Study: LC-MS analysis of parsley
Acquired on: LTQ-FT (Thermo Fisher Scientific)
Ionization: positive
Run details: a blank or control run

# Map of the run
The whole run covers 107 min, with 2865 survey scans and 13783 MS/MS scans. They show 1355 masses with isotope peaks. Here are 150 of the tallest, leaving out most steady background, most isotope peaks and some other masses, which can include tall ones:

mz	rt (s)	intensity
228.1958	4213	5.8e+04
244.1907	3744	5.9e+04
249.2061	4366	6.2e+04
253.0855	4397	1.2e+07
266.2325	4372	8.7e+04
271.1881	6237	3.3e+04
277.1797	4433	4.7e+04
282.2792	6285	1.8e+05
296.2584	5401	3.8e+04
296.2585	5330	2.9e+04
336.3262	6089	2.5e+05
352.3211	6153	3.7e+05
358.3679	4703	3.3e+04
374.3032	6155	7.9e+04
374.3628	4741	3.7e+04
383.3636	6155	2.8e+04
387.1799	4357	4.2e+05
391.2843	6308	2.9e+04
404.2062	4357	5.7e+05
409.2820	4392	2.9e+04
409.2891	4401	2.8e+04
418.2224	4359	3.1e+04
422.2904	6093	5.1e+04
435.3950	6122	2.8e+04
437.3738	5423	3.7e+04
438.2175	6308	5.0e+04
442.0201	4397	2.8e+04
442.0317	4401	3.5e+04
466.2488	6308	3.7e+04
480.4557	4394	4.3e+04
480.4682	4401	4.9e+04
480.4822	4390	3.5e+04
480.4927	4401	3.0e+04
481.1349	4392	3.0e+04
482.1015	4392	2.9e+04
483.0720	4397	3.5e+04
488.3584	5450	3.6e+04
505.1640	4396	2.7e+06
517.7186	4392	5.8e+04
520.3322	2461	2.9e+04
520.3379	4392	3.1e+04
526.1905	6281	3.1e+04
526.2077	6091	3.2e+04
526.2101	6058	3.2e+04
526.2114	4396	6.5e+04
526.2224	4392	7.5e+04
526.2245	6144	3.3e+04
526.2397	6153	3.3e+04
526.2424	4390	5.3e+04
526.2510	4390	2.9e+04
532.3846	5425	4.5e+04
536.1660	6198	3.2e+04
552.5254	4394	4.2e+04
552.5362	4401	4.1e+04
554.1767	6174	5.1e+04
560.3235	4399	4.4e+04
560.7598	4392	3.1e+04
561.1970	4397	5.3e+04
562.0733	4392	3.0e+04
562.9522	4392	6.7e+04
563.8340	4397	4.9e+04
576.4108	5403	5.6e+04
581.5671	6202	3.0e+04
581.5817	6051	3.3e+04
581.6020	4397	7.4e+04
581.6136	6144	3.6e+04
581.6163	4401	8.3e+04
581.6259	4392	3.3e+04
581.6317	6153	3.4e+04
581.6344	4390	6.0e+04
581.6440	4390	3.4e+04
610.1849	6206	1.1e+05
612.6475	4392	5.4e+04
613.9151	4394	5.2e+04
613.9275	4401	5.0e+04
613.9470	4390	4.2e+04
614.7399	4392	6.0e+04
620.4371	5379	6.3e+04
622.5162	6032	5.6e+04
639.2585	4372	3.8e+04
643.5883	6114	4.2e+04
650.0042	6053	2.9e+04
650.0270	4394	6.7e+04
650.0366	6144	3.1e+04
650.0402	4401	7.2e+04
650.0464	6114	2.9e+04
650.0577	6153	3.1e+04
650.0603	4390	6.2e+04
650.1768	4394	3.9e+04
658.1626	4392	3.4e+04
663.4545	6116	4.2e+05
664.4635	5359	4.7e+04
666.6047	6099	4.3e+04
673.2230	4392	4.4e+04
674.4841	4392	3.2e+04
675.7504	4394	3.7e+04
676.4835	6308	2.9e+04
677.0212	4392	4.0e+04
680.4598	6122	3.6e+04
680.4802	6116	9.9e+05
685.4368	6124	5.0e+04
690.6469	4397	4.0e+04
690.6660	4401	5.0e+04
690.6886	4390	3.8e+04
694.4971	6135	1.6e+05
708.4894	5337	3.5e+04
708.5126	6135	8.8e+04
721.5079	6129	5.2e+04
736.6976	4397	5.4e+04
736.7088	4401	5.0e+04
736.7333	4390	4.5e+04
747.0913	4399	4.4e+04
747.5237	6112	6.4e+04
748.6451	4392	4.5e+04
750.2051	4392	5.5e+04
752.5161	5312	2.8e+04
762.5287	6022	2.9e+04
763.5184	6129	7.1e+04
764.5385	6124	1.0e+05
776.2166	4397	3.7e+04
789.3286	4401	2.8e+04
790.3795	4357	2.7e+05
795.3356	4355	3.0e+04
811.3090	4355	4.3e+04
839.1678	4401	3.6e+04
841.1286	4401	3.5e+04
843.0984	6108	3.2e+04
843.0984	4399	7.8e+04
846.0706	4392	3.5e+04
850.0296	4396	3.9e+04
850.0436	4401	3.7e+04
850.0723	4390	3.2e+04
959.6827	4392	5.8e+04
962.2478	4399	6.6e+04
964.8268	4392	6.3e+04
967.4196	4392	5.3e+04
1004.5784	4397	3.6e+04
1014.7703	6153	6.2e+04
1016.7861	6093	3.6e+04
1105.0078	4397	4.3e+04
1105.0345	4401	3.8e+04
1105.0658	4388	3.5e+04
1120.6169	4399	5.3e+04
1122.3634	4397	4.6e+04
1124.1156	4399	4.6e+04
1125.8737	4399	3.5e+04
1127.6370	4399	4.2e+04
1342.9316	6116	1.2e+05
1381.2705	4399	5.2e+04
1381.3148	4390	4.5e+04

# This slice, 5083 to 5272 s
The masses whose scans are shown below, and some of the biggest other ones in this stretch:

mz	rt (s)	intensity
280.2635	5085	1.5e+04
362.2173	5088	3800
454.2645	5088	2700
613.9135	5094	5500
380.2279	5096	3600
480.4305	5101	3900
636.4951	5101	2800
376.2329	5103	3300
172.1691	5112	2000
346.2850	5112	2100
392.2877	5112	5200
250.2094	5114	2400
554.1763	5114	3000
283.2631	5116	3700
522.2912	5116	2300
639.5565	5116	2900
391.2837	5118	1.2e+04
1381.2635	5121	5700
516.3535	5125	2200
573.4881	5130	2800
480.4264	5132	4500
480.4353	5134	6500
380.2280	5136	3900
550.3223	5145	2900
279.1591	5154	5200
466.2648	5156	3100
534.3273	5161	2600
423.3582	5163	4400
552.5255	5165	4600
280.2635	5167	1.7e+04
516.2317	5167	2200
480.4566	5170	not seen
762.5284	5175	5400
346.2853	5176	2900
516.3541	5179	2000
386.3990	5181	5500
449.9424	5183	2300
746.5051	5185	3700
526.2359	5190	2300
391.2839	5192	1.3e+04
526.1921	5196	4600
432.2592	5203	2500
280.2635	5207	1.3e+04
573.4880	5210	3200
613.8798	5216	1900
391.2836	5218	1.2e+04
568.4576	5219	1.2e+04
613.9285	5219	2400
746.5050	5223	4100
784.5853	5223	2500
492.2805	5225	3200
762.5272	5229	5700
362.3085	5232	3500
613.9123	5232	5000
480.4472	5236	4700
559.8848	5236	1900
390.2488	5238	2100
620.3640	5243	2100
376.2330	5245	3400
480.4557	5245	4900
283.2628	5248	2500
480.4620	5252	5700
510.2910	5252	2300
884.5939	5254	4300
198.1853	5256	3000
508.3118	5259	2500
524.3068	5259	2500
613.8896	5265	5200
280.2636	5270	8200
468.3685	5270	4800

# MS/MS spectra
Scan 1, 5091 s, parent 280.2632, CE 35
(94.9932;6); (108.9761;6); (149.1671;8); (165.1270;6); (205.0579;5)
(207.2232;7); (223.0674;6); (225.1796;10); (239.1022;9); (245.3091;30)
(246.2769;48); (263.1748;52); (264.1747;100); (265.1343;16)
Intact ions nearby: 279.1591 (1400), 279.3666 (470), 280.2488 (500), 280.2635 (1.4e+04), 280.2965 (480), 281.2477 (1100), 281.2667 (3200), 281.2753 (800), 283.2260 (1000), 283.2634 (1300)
Best ion formula, uncertain: C18H34NO+. A better scan would help confirm this. Some main peaks are unassigned, so the spectrum may be mixed.

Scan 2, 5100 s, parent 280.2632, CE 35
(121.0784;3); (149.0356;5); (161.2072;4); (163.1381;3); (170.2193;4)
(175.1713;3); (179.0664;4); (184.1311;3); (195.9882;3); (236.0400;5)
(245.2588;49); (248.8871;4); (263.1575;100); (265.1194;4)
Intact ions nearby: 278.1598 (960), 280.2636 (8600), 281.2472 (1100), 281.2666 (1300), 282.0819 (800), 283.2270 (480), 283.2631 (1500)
Best ion formula, uncertain: C18H34NO+. A better scan would help confirm this. Some main peaks are unassigned, so the spectrum may be mixed.

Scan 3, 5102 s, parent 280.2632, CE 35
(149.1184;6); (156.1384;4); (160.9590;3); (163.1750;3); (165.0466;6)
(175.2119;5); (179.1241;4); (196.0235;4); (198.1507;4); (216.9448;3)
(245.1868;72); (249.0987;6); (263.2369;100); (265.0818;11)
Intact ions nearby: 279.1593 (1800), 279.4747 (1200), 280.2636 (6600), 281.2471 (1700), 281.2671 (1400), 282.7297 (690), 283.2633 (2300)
Peaks explained: 263.2369 C18H31O+, 156.1384 C9H18NO+. Best ion formula, uncertain: C18H34NO+. (p = 0.85)

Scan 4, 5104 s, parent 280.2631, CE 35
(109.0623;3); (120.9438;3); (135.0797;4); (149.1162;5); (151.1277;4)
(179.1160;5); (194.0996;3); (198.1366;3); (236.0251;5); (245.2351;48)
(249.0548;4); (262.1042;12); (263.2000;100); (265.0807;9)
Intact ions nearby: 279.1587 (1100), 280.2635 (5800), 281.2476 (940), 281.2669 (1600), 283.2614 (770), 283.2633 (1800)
Best ion formula, uncertain: C18H34NO+. A better scan would help confirm this. Some main peaks are unassigned, so the spectrum may be mixed.

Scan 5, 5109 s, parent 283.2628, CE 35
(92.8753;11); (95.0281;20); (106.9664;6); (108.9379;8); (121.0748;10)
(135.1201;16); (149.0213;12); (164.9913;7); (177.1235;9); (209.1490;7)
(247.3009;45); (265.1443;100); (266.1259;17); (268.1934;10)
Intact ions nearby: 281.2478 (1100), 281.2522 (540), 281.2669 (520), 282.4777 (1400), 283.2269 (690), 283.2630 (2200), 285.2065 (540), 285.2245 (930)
Best ion formula, uncertain: C18H35O2+. Some main peaks are unassigned, so the spectrum may be mixed.

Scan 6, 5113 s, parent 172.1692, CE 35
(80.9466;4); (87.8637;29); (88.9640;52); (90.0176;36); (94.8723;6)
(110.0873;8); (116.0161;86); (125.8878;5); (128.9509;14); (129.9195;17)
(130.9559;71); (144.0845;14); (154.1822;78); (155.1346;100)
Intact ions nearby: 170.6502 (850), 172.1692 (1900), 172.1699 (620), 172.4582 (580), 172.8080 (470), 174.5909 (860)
Best ion formula, uncertain: C10H22NO+. Some main peaks are unassigned, so the spectrum may be mixed.

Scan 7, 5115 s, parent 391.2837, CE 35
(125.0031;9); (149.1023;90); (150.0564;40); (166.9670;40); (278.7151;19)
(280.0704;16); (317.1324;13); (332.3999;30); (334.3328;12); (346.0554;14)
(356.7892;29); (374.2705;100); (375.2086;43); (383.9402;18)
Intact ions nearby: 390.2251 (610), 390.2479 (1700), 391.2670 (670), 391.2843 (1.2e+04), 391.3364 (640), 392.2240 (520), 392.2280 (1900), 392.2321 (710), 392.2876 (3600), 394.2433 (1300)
Best ion formula, uncertain: C24H39O4+. A better scan would help confirm this. Some main peaks are unassigned, so the spectrum may be mixed.

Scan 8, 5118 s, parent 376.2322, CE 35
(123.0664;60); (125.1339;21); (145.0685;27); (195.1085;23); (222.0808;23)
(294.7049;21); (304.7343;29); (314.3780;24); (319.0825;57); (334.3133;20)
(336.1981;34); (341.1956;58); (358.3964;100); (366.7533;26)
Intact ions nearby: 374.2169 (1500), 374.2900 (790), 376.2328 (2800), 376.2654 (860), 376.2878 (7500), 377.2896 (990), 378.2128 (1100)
Losses from the precursor: H2O + NH3 to 341.1956. The spectrum may be mixed.

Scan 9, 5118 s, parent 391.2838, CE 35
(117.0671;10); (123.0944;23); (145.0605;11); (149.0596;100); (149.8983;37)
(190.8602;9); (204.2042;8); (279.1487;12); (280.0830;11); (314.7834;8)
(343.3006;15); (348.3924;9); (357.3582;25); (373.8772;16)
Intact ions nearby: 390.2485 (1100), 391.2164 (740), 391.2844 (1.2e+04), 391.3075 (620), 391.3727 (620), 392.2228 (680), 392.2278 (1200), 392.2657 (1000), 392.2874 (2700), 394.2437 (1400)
Best ion formula, uncertain: C24H39O4+. Some main peaks are unassigned, so the spectrum may be mixed.

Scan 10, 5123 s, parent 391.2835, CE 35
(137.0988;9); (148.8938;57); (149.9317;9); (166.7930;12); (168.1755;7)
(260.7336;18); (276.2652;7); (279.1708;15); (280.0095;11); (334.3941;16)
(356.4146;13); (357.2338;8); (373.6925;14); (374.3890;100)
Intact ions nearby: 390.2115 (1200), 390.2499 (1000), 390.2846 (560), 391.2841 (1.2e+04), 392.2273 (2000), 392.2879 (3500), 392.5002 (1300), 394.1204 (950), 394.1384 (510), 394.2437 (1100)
Best ion formula, uncertain: C24H39O4+. A better scan would help confirm this. Some main peaks are unassigned, so the spectrum may be mixed.

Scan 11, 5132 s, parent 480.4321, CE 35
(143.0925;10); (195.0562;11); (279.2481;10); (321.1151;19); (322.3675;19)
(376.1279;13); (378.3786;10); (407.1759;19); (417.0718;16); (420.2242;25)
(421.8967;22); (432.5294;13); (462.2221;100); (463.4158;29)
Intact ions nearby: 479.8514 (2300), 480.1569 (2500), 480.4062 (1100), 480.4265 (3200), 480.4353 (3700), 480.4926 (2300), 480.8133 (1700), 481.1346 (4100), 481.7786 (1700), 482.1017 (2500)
Unassigned. The spectrum may be mixed.

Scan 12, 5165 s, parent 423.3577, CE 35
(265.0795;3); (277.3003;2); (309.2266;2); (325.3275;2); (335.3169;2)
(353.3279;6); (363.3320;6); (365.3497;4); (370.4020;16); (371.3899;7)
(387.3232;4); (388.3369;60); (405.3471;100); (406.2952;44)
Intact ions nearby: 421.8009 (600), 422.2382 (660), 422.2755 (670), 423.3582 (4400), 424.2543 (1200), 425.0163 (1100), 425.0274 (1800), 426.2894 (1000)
Best ion formula, uncertain: C25H47N2O3+. Some main peaks are unassigned, so the spectrum may be mixed.

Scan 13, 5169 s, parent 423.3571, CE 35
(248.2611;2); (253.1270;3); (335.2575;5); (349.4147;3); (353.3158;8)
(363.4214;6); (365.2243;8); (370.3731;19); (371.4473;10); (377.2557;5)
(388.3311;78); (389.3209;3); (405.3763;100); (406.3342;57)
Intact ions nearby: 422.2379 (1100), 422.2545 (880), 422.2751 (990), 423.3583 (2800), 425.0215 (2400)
Best ion formula, uncertain: C25H47N2O3+. A better scan would help confirm this. Some main peaks are unassigned, so the spectrum may be mixed.

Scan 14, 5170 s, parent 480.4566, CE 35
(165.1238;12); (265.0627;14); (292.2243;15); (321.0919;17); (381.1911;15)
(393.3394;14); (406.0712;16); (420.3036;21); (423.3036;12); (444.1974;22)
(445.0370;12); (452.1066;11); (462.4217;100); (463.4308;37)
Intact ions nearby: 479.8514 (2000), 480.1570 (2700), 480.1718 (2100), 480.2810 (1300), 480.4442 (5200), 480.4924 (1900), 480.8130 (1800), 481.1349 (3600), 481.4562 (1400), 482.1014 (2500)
Losses from the precursor: NH3 to 463.4308.

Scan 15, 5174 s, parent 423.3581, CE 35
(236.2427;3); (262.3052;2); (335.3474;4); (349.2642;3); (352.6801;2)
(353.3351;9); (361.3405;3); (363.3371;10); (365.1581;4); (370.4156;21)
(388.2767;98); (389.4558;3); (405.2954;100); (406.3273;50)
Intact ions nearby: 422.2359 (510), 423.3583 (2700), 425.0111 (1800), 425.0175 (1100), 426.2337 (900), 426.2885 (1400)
Best ion formula, uncertain: C25H47N2O3+. A better scan would help confirm this. Some main peaks are unassigned, so the spectrum may be mixed.

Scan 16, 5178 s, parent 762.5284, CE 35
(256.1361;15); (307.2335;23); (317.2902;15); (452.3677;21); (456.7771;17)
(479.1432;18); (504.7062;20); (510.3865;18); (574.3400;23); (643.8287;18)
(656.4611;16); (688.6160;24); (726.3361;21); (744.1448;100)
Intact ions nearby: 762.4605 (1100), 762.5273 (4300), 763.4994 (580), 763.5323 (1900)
Best ion formula, uncertain: C40H77NO10P+. Some main peaks are unassigned, so the spectrum may be mixed.

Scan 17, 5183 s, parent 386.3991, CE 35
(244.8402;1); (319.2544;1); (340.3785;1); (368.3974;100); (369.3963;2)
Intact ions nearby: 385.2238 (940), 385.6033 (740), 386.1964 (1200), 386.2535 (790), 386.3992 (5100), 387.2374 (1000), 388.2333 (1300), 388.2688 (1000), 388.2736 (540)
Best ion formula, uncertain: C24H52NO2+. A better scan would help confirm this. Some main peaks are unassigned, so the spectrum may be mixed.

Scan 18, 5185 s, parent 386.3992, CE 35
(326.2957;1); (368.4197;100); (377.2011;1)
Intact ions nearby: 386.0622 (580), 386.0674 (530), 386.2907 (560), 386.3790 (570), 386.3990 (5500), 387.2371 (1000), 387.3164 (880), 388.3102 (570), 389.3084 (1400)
Best ion formula, uncertain: C24H52NO2+. Some main peaks are unassigned, so the spectrum may be mixed.

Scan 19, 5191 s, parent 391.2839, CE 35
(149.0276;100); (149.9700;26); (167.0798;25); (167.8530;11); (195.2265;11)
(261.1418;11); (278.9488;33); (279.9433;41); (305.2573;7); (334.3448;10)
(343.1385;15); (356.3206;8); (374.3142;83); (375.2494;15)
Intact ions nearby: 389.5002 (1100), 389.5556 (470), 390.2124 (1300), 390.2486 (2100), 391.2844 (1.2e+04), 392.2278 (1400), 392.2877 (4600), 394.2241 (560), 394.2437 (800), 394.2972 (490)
Best ion formula, uncertain: C24H39O4+. Some main peaks are unassigned, so the spectrum may be mixed.

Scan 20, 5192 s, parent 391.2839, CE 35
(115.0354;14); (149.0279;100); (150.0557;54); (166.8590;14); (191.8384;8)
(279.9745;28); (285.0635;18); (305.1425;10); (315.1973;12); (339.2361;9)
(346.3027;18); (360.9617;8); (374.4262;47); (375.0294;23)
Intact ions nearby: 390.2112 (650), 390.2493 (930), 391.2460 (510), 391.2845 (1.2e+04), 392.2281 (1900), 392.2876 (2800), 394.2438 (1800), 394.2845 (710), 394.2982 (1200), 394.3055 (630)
Best ion formula, uncertain: C24H39O4+. Some main peaks are unassigned, so the spectrum may be mixed.

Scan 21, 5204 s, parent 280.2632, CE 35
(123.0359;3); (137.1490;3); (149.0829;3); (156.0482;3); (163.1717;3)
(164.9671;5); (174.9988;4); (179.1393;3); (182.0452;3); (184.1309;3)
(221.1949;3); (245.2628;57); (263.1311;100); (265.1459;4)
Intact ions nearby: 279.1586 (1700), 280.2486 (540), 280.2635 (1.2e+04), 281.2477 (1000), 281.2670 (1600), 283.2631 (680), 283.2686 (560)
Best ion formula, uncertain: C18H34NO+. A better scan would help confirm this. Some main peaks are unassigned, so the spectrum may be mixed.

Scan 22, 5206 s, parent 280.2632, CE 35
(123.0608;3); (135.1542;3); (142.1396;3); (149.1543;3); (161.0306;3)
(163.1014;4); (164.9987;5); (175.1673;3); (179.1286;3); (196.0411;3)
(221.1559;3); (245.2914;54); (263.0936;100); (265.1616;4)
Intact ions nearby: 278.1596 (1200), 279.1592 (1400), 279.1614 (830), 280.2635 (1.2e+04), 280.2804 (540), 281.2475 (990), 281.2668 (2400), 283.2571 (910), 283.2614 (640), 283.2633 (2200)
Best ion formula, uncertain: C18H34NO+. A better scan would help confirm this. Some main peaks are unassigned, so the spectrum may be mixed.

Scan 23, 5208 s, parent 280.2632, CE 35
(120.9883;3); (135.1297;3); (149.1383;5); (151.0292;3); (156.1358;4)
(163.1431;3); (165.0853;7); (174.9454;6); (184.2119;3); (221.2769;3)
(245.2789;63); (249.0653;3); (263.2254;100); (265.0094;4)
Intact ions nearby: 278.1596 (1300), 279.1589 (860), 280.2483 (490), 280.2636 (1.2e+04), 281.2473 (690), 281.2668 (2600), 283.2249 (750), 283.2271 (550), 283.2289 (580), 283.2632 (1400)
Best ion formula, uncertain: C18H34NO+.

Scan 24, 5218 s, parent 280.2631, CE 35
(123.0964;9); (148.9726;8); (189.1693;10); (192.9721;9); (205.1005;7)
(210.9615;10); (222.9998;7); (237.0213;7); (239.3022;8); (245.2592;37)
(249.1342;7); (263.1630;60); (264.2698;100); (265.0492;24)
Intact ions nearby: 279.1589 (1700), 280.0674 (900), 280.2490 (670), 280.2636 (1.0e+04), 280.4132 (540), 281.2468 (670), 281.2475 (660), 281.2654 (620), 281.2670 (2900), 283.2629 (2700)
Best ion formula, uncertain: C18H34NO+. Some main peaks are unassigned, so the spectrum may be mixed.

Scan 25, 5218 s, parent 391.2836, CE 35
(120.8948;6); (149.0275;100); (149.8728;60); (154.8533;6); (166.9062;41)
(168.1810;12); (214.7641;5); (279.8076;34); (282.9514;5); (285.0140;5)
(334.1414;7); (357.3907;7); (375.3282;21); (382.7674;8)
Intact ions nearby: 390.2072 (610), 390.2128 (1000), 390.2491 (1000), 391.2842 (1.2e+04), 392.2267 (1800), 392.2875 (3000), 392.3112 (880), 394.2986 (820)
Best ion formula, uncertain: C24H39O4+. Some main peaks are unassigned, so the spectrum may be mixed.

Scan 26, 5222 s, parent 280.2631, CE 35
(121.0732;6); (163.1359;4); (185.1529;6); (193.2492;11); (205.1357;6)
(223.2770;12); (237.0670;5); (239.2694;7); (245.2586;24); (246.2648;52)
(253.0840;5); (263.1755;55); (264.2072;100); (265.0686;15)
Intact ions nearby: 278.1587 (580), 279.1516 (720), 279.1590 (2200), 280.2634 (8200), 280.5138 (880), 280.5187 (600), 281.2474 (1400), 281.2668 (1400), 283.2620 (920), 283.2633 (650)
Best ion formula, uncertain: C18H34NO+. A better scan would help confirm this. Some main peaks are unassigned, so the spectrum may be mixed.

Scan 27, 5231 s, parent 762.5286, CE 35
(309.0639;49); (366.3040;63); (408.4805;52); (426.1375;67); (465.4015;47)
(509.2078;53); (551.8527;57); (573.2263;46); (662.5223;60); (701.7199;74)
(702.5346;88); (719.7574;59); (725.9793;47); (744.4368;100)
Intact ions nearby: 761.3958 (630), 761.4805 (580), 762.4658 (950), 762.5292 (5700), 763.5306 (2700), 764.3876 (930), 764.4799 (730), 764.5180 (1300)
Best ion formula, uncertain: C40H77NO10P+. Some main peaks are unassigned, so the spectrum may be mixed.

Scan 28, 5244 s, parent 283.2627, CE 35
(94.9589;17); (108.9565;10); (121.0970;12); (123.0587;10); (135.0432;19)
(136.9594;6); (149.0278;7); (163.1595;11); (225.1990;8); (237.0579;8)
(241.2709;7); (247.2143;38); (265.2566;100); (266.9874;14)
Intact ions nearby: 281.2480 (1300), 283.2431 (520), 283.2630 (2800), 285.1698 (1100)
Best ion formula, uncertain: C18H35O2+. Some main peaks are unassigned, so the spectrum may be mixed.

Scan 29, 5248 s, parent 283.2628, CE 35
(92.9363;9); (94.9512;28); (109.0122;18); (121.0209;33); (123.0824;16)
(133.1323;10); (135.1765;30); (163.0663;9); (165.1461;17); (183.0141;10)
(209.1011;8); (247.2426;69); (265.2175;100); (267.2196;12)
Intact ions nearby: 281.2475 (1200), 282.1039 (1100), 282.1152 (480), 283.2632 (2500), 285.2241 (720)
Best ion formula, uncertain: C18H35O2+. Some main peaks are unassigned, so the spectrum may be mixed.

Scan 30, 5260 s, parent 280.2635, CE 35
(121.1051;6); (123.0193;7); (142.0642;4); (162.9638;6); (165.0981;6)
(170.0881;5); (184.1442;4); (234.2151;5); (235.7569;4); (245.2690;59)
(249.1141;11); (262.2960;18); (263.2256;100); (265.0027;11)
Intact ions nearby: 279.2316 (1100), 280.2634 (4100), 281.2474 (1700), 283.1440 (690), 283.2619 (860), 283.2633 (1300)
Best ion formula, uncertain: C18H34NO+.

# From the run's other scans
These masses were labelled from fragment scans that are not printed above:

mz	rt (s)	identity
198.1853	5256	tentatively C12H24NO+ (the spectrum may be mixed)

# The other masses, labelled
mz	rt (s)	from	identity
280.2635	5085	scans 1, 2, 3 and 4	tentatively C18H34NO+ (the spectrum may be mixed)
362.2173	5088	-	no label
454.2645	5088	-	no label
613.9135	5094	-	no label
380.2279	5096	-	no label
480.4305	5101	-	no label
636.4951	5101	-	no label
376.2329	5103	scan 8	no label
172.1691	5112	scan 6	tentatively C10H22NO+ (the spectrum may be mixed)
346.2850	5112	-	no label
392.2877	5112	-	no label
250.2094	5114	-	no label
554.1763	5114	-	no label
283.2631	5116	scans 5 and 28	tentatively C18H35O2+ (the spectrum may be mixed)
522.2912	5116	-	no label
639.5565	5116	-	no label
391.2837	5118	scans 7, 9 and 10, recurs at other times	tentatively C24H39O4+ (the spectrum may be mixed) (perhaps background, or a peak's tail)
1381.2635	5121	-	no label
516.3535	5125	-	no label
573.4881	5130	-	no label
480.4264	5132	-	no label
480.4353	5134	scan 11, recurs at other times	no label (perhaps background, or a peak's tail)
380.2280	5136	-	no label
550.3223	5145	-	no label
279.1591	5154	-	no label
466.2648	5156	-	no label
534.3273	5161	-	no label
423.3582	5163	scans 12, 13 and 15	tentatively C25H47N2O3+ (the spectrum may be mixed)
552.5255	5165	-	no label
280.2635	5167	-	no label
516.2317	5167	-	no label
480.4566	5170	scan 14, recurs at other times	no label (perhaps background, or a peak's tail)
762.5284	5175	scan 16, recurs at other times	tentatively C40H77NO10P+ (the spectrum may be mixed) (perhaps background, or a peak's tail)
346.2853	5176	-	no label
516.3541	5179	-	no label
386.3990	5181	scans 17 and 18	tentatively C24H52NO2+ (the spectrum may be mixed)
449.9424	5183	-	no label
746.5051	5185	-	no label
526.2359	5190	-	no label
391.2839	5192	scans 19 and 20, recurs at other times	tentatively C24H39O4+ (the spectrum may be mixed) (perhaps background, or a peak's tail)
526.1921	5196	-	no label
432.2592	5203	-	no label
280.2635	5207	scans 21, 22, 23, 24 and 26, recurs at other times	tentatively C18H34NO+ (the spectrum may be mixed) (perhaps background, or a peak's tail)
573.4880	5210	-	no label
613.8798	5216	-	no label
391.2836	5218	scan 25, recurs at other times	tentatively C24H39O4+ (the spectrum may be mixed) (perhaps background, or a peak's tail)
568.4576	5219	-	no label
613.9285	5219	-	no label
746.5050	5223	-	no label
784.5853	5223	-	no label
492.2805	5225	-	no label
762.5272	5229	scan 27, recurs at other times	tentatively C40H77NO10P+ (the spectrum may be mixed) (perhaps background, or a peak's tail)
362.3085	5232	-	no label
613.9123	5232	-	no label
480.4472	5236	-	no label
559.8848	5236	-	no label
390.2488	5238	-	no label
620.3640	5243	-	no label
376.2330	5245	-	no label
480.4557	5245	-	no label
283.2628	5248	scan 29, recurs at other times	tentatively C18H35O2+ (the spectrum may be mixed) (perhaps background, or a peak's tail)
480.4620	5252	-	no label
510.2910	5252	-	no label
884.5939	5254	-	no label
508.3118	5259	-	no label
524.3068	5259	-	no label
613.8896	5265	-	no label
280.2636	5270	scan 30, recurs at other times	tentatively C18H34NO+ (perhaps background, or a peak's tail)
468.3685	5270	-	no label